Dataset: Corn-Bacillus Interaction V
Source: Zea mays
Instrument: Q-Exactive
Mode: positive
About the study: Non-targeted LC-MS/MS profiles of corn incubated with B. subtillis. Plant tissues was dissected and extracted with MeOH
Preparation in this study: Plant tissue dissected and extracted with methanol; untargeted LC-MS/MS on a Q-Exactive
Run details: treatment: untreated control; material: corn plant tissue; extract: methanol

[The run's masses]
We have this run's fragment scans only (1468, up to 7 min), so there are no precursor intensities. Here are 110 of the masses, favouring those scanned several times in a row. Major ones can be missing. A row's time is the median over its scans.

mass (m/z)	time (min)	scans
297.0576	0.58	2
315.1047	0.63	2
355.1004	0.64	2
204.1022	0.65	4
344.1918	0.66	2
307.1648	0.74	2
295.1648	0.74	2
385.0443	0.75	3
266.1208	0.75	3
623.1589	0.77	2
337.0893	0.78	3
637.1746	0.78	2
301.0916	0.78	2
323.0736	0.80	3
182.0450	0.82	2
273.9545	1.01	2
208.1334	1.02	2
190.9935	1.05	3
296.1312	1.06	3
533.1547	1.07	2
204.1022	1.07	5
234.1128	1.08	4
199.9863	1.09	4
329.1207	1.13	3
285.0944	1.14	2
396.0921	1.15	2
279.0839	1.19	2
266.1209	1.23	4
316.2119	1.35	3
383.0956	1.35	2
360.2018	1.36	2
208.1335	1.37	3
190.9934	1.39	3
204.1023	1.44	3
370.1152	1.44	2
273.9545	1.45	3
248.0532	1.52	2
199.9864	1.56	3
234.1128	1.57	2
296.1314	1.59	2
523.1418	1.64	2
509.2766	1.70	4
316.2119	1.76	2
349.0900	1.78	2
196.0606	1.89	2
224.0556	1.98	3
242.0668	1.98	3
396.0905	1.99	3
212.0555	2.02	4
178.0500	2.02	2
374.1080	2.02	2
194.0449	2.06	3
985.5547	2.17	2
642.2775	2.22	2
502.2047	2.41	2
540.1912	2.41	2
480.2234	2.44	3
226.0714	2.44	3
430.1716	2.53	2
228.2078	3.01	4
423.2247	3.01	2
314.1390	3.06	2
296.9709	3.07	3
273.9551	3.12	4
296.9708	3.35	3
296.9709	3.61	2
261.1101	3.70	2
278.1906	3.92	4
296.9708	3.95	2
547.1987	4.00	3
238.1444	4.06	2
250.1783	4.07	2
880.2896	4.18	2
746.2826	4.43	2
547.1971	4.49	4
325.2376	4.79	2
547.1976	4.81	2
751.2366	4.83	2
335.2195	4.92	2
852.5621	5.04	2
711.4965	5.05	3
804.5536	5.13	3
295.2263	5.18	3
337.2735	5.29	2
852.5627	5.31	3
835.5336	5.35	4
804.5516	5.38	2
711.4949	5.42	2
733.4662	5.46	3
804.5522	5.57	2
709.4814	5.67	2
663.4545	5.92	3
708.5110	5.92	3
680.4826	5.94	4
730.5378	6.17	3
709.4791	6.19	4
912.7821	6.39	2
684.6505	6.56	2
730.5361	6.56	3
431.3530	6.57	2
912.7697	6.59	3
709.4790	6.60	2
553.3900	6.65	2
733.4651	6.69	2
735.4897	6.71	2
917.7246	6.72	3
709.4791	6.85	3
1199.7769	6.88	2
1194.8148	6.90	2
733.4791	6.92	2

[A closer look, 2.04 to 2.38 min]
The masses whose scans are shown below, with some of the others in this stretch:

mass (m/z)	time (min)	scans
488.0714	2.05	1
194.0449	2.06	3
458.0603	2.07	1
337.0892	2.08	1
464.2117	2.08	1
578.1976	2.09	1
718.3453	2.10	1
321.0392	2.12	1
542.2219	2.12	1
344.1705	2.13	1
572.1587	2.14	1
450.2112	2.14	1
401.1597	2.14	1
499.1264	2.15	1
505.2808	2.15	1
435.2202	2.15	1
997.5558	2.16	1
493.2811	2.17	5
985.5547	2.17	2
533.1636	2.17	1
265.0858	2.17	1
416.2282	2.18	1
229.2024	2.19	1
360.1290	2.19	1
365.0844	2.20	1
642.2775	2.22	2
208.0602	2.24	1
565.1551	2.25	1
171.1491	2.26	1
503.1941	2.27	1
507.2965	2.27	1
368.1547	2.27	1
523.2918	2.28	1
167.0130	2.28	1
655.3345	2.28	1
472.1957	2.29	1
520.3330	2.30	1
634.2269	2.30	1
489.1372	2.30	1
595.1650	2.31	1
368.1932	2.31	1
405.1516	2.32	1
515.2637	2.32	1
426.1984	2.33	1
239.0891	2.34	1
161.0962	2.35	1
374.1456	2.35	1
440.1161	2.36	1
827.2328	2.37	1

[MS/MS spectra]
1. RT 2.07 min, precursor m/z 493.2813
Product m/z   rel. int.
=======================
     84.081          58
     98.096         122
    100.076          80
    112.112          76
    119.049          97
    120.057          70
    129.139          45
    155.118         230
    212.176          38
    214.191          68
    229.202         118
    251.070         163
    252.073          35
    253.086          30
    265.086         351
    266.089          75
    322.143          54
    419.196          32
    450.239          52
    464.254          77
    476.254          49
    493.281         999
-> The ion is C28H37N4O4+. Estimated probability 0.98. Likely class: 2-arylbenzofuran flavonoids.
Fragment ions: 84.081 = C5H10N+; 98.096 = C6H12N+; 100.076 = C5H10NO+; 112.112 = C7H14N+; 119.049 = C8H7O+; 120.057 = C8H8O+•; 129.139 = C7H17N2+; 155.118 = C8H15N2O+; 212.176 = C11H22N3O+; 214.191 = C11H24N3O+; 229.202 = C11H25N4O+; 251.070 = C16H11O3+; 253.086 = C16H13O3+; 265.086 = C17H13O3+; 322.143 = C20H20NO3+; 419.196 = C25H27N2O4+; 450.239 = C26H32N3O4+; 464.254 = C27H34N3O4+; 476.254 = C28H34N3O4+; 493.281 = precursor

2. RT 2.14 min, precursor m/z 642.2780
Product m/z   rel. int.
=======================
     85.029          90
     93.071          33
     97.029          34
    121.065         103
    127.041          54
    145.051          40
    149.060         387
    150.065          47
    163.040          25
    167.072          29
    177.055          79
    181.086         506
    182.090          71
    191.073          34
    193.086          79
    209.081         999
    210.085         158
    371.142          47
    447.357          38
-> Ion C30H44NO14+, likely [M+NH4]+ of C30H40O14; structure open. Estimated probability 0.99.
Fragment ions: 85.029 = C4H5O2+; 121.065 = C8H9O+; 149.060 = C9H9O2+; 177.055 = C10H9O3+; 181.086 = C10H13O3+; 193.086 = C11H13O3+; 209.081 = C11H13O4+

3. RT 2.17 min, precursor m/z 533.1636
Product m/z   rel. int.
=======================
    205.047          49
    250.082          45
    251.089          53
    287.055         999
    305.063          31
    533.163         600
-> Ion C24H30NaO12+, likely [M+Na]+ of C24H30O12; structure open. This scan alone may not settle the call. Estimated probability 0.80.
Fragment ions: 205.047 = C9H10NaO4+; 251.089 = C11H16NaO5+; 287.055 = C15H11O6+; 533.163 = precursor

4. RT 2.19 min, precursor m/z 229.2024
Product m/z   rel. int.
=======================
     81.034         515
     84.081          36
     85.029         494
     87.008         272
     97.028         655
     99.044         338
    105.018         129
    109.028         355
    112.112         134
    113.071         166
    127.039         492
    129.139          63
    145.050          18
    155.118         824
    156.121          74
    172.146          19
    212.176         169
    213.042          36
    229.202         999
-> The ion is C11H25N4O+. This scan alone may not settle the call.

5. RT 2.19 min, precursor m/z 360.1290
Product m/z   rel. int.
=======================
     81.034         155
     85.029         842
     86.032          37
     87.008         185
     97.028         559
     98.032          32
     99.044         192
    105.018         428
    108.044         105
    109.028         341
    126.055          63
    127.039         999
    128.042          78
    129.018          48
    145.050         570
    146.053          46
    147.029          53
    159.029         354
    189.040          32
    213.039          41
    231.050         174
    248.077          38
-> Likely O=C(O)CC(=O)OCC1OC(Oc2ccccc2)C(O)C(O)C1O or a close isomer (C15H18O9, [M+NH4]+). Estimated probability 0.72.
Fragment ions: 81.034 = C5H5O+; 85.029 = C4H5O2+; 87.008 = C3H3O3+; 97.028 = C5H5O2+; 99.044 = C5H7O2+; 105.018 = C3H5O4+; 109.028 = C6H5O2+; 127.039 = C6H7O3+; 129.018 = C5H5O4+; 145.050 = C6H9O4+; 147.029 = C5H7O5+; 159.029 = C6H7O5+; 213.039 = C9H9O6+; 231.050 = C9H11O7+

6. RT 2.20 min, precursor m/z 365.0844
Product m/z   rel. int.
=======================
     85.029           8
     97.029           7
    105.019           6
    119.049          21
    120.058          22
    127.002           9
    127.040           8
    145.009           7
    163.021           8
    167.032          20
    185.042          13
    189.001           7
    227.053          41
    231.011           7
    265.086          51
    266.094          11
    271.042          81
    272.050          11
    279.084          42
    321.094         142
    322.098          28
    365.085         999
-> Appears at about the same time as scan 5, and together they fit one molecule, C15H18O9, as [M+NH4]+ there and [M+Na]+ here. Tentatively O=C(O)CC(=O)OCC1OC(Oc2ccccc2)C(O)C(O)C1O or a related isomer (C15H18O9, [M+Na]+). Estimated probability 0.68.
Fragment ions: 85.029 = C4H5O2+; 97.029 = C5H5O2+; 105.019 = C3H5O4+; 119.049 = C8H7O+; 120.058 = C8H8O+•; 163.021 = C3H8NaO6+; 167.032 = C6H8NaO4+; 185.042 = C6H10NaO5+; 189.001 = C4H6NaO7+; 227.053 = C8H12NaO6+; 231.011 = C6H8NaO8+; 271.042 = C9H12NaO8+; 279.084 = C12H16NaO6+; 321.094 = C14H18NaO7+; 365.085 = precursor

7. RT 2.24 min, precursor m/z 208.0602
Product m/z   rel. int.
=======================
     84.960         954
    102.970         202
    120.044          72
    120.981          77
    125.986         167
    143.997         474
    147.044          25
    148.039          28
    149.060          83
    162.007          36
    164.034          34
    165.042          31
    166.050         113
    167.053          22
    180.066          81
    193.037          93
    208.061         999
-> Reads as calcium adduct ion (CaC4H14N3O4+). Estimated probability 0.65.

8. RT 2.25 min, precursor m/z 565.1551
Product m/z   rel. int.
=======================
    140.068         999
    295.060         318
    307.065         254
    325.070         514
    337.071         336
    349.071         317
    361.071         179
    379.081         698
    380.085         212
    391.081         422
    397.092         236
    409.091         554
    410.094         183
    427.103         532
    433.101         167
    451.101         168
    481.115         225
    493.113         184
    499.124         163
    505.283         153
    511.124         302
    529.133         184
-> The ion is C26H29O14+.

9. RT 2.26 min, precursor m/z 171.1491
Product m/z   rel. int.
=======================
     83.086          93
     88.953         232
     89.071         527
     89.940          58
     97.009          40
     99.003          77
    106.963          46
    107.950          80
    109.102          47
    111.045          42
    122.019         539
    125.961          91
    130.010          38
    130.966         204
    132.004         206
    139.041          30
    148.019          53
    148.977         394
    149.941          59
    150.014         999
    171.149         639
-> Best ion formula, uncertain: C9H19N2O+. Another ion of the same compound would help confirm this. Some main peaks are unassigned, so the spectrum may be mixed.

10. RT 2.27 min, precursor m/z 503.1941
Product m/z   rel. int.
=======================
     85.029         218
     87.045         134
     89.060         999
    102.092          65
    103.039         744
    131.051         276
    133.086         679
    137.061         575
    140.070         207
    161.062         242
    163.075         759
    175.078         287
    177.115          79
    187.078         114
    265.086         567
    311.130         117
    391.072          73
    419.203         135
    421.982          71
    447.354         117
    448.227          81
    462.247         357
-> Low-mass fragments fit 133.086 C6H13O3+, 103.039 C4H7O3+, 89.060 C4H9O2+. Commonly read as 133.086 (polyethylene glycol unit), 89.060 (polyethylene glycol unit), though other structures fit.

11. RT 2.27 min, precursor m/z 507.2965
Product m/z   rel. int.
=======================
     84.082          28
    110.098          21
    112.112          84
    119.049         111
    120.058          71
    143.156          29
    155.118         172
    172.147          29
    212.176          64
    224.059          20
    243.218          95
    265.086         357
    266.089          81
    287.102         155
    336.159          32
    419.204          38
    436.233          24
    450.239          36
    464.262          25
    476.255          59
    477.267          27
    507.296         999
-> Best ion formula, uncertain: C29H39N4O4+. Another ion of the same compound would help confirm this. Estimated probability 0.69.
Fragment ions: 84.082 = C5H10N+; 112.112 = C7H14N+; 119.049 = C8H7O+; 120.058 = C8H8O+•; 155.118 = C8H15N2O+; 212.176 = C11H22N3O+; 243.218 = C12H27N4O+; 265.086 = C17H13O3+; 287.102 = C15H15N2O4+; 336.159 = C21H22NO3+; 450.239 = C26H32N3O4+; 476.255 = C28H34N3O4+; 507.296 = precursor

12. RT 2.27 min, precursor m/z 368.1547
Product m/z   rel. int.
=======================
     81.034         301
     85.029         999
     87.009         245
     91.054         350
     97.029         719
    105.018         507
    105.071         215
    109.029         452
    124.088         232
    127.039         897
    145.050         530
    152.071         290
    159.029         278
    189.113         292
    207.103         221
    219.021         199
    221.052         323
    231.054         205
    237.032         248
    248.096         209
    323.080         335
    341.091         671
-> Best ion formula, uncertain: C14H26NO10+. Estimated probability 0.86.
Fragment ions: 81.034 = C5H5O+; 85.029 = C4H5O2+; 87.009 = C3H3O3+; 91.054 = C7H7+; 97.029 = C5H5O2+; 105.018 = C3H5O4+; 109.029 = C6H5O2+; 127.039 = C6H7O3+; 145.050 = C6H9O4+; 152.071 = C8H10NO2+; 159.029 = C6H7O5+; 189.113 = C9H17O4+; 207.103 = C12H15O3+

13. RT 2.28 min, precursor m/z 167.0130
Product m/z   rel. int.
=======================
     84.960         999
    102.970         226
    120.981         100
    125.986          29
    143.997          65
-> Likely inorganic or metal-containing ion. Estimated probability 0.80.

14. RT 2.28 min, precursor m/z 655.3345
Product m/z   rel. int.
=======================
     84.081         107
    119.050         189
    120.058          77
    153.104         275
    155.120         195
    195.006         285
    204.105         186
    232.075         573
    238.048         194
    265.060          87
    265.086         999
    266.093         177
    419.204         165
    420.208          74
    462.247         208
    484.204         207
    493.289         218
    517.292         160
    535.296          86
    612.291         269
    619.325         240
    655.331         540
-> Low-mass fragments fit 84.081 C5H10N+.

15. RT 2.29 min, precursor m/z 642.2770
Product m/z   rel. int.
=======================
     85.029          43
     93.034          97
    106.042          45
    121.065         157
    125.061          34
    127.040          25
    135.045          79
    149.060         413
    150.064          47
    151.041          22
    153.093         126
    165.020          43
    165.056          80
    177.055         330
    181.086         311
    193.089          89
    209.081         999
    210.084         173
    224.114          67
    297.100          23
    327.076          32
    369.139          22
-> Ion C30H44NO14+, likely [M+NH4]+ of C30H40O14; structure open. Estimated probability 0.87.
Fragment ions: 85.029 = C4H5O2+; 93.034 = C6H5O+; 121.065 = C8H9O+; 135.045 = C8H7O2+; 149.060 = C9H9O2+; 177.055 = C10H9O3+; 181.086 = C10H13O3+; 209.081 = C11H13O4+

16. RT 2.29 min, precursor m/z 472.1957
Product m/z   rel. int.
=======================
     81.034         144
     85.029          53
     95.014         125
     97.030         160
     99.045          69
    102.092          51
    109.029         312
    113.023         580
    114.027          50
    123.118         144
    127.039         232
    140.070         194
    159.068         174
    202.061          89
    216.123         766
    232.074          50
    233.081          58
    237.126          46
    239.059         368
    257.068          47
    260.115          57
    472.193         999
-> Best ion formula, uncertain: C23H31NNaO8+. Another ion of the same compound would help confirm this. Estimated probability 0.74.
Fragment ions: 81.034 = C5H5O+; 85.029 = C4H5O2+; 95.014 = C5H3O2+; 99.045 = C5H7O2+; 102.092 = C5H12NO+; 109.029 = C6H5O2+; 113.023 = C5H5O3+; 127.039 = C6H7O3+; 140.070 = C7H10NO2+; 159.068 = C10H9NO+•; 216.123 = C10H18NO4+; 232.074 = C14H11NNaO+; 233.081 = C13H13O4+; 239.059 = C14H9NO3+•; 472.193 = precursor

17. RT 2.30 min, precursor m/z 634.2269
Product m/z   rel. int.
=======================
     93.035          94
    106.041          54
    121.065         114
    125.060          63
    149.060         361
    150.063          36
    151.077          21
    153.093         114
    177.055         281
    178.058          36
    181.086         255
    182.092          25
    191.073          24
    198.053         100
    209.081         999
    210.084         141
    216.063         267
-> Low-mass fragments fit 125.060 C7H9O2+, 121.065 C8H9O+.

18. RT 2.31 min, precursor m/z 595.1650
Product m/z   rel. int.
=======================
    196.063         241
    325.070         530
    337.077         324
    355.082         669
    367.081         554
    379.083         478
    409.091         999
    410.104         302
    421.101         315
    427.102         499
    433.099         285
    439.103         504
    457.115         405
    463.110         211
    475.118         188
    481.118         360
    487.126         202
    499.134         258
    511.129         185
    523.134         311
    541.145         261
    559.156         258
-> The ion is C27H31O15+.

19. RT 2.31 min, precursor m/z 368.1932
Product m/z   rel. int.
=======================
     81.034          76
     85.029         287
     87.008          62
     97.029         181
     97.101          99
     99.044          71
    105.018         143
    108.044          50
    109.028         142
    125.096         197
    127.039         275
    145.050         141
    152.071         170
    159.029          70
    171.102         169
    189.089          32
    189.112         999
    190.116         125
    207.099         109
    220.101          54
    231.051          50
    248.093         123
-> Ion C15H30NO9+, likely [M+NH4]+ of C15H26O9; structure open. Estimated probability 0.80.
Fragment ions: 81.034 = C5H5O+; 85.029 = C4H5O2+; 87.008 = C3H3O3+; 97.029 = C5H5O2+; 97.101 = C7H13+; 99.044 = C5H7O2+; 105.018 = C3H5O4+; 109.028 = C6H5O2+; 125.096 = C8H13O+; 127.039 = C6H7O3+; 145.050 = C6H9O4+; 152.071 = C8H10NO2+; 159.029 = C6H7O5+; 171.102 = C9H15O3+; 189.112 = C9H17O4+

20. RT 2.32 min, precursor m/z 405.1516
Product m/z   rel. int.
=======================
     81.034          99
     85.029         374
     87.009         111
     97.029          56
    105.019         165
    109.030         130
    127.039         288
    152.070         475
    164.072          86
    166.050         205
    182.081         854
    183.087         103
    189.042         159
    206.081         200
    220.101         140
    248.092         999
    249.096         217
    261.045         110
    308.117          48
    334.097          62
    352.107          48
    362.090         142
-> Ion C16H25N2O10+, likely [M+NH4]+ of C16H21NO10; structure open. Estimated probability 0.80.
Fragment ions: 81.034 = C5H5O+; 85.029 = C4H5O2+; 87.009 = C3H3O3+; 97.029 = C5H5O2+; 105.019 = C3H5O4+; 127.039 = C6H7O3+; 152.070 = C8H10NO2+; 166.050 = C8H8NO3+; 182.081 = C9H12NO3+; 189.042 = C10H7NO3+•; 206.081 = C11H12NO3+; 220.101 = C15H12N2+•; 248.092 = C13H14NO4+

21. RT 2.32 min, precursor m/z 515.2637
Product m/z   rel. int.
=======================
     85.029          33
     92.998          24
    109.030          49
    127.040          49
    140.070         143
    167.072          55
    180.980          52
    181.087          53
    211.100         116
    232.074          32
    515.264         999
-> Tentatively O=C1C2c3cc(ccc3OC2c2ccc(O)cc2)C2CC(O)=NCCCN1CCCCNCCCN2 or a related isomer (C28H36N4O4, [M+Na]+). Estimated probability 0.51. Likely class: 2-arylbenzofuran flavonoids. Another ion of the same compound would help confirm this.
Fragment ions: 85.029 = C4H5O2+; 127.040 = C6H7O3+; 140.070 = C7H10NO2+; 167.072 = C12H9N+•; 181.087 = C11H12NNa+•; 211.100 = C14H13NO+•; 515.264 = precursor

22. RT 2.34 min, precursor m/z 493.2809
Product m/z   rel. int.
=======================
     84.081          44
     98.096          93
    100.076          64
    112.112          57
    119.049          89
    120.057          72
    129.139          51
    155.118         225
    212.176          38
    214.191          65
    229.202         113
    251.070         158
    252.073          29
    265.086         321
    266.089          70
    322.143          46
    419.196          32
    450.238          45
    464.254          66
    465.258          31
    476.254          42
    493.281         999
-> Ion C28H37N4O4+, likely [M+H]+ of C28H36N4O4; structure open. Estimated probability 0.92.
Ranked candidates for C28H36N4O4 [M+H]+: O=C1C2c3cc(ccc3OC2c2ccc(O)cc2)C2CC(O)=NCCCN1CCCCNCCCN2 0.27; O=C1CC2NCCCNCCCCN(CCCN1)C(=O)C=Cc1ccc(O)c(c1)Oc1ccc2cc1 0.15; O=C1CC2NCCCNCCCCN(CCCN1)C(=O)C1c3c(cccc32)OC1c1ccc(O)cc1 0.14; something else 0.44
Fragment ions: 84.081 = C5H10N+; 98.096 = C6H12N+; 100.076 = C5H10NO+; 112.112 = C7H14N+; 119.049 = C8H7O+; 120.057 = C8H8O+•; 129.139 = C7H17N2+; 155.118 = C8H15N2O+; 212.176 = C11H22N3O+; 214.191 = C11H24N3O+; 229.202 = C11H25N4O+; 251.070 = C16H11O3+; 265.086 = C17H13O3+; 322.143 = C20H20NO3+; 419.196 = C25H27N2O4+; 450.238 = C26H32N3O4+; 464.254 = C27H34N3O4+; 476.254 = C28H34N3O4+; 493.281 = precursor

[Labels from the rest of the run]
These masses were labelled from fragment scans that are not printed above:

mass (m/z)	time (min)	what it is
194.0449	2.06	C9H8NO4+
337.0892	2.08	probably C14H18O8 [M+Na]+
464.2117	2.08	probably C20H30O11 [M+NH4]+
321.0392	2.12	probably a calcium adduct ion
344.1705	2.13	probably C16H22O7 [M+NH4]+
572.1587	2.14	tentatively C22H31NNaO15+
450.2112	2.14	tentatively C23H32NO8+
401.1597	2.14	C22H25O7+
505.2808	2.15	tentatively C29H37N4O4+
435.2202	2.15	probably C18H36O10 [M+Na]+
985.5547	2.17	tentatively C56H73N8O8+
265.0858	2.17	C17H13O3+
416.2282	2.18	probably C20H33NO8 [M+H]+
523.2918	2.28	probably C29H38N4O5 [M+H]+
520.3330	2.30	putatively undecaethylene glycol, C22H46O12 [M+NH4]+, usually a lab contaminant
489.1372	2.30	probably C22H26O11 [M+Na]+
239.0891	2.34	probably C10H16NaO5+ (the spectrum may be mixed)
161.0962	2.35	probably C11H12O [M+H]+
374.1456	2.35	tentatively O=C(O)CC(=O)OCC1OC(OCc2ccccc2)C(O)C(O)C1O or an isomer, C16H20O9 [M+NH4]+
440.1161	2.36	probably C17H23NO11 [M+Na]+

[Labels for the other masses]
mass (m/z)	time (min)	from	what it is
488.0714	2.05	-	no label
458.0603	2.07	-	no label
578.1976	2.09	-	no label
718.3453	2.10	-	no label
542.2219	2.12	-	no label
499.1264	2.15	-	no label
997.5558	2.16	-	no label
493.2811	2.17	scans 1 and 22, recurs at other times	probably C28H36N4O4 [M+H]+ (perhaps background, or a peak's tail)
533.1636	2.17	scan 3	probably C24H30O12 [M+Na]+
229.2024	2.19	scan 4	probably C11H25N4O+
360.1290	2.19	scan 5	likely O=C(O)CC(=O)OCC1OC(Oc2ccccc2)C(O)C(O)C1O or an isomer, C15H18O9 [M+NH4]+
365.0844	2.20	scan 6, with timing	probably [M+Na]+ of the molecule that gives 360.1290 (likely O=C(O)CC(=O)OCC1OC(Oc2ccccc2)C(O)C(O)C1O or an isomer)
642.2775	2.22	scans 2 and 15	probably C30H40O14 [M+NH4]+
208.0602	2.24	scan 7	probably a calcium adduct ion
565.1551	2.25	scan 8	probably C26H29O14+
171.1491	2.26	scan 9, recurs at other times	tentatively C9H19N2O+ (the spectrum may be mixed) (perhaps background, or a peak's tail)
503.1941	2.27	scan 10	no label
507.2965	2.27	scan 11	tentatively C29H39N4O4+
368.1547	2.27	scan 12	tentatively C14H26NO10+
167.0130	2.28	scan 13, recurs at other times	probably an inorganic or metal-containing ion (perhaps background, or a peak's tail)
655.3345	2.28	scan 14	no label
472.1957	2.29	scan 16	tentatively C23H31NNaO8+
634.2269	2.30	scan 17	no label
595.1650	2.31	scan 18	probably C27H31O15+
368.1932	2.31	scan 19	probably C15H26O9 [M+NH4]+
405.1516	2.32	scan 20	probably C16H21NO10 [M+NH4]+
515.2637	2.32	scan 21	tentatively O=C1C2c3cc(ccc3OC2c2ccc(O)cc2)C2CC(O)=NCCCN1CCCCNCCCN2 or an isomer, C28H36N4O4 [M+Na]+
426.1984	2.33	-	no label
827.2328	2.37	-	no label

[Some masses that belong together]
- At 2.19 min, 2 masses probably come from one molecule, likely O=C(O)CC(=O)OCC1OC(Oc2ccccc2)C(O)C(O)C1O or an isomer (C15H18O9): 360.1290 [M+NH4]+ and 365.0844 [M+Na]+.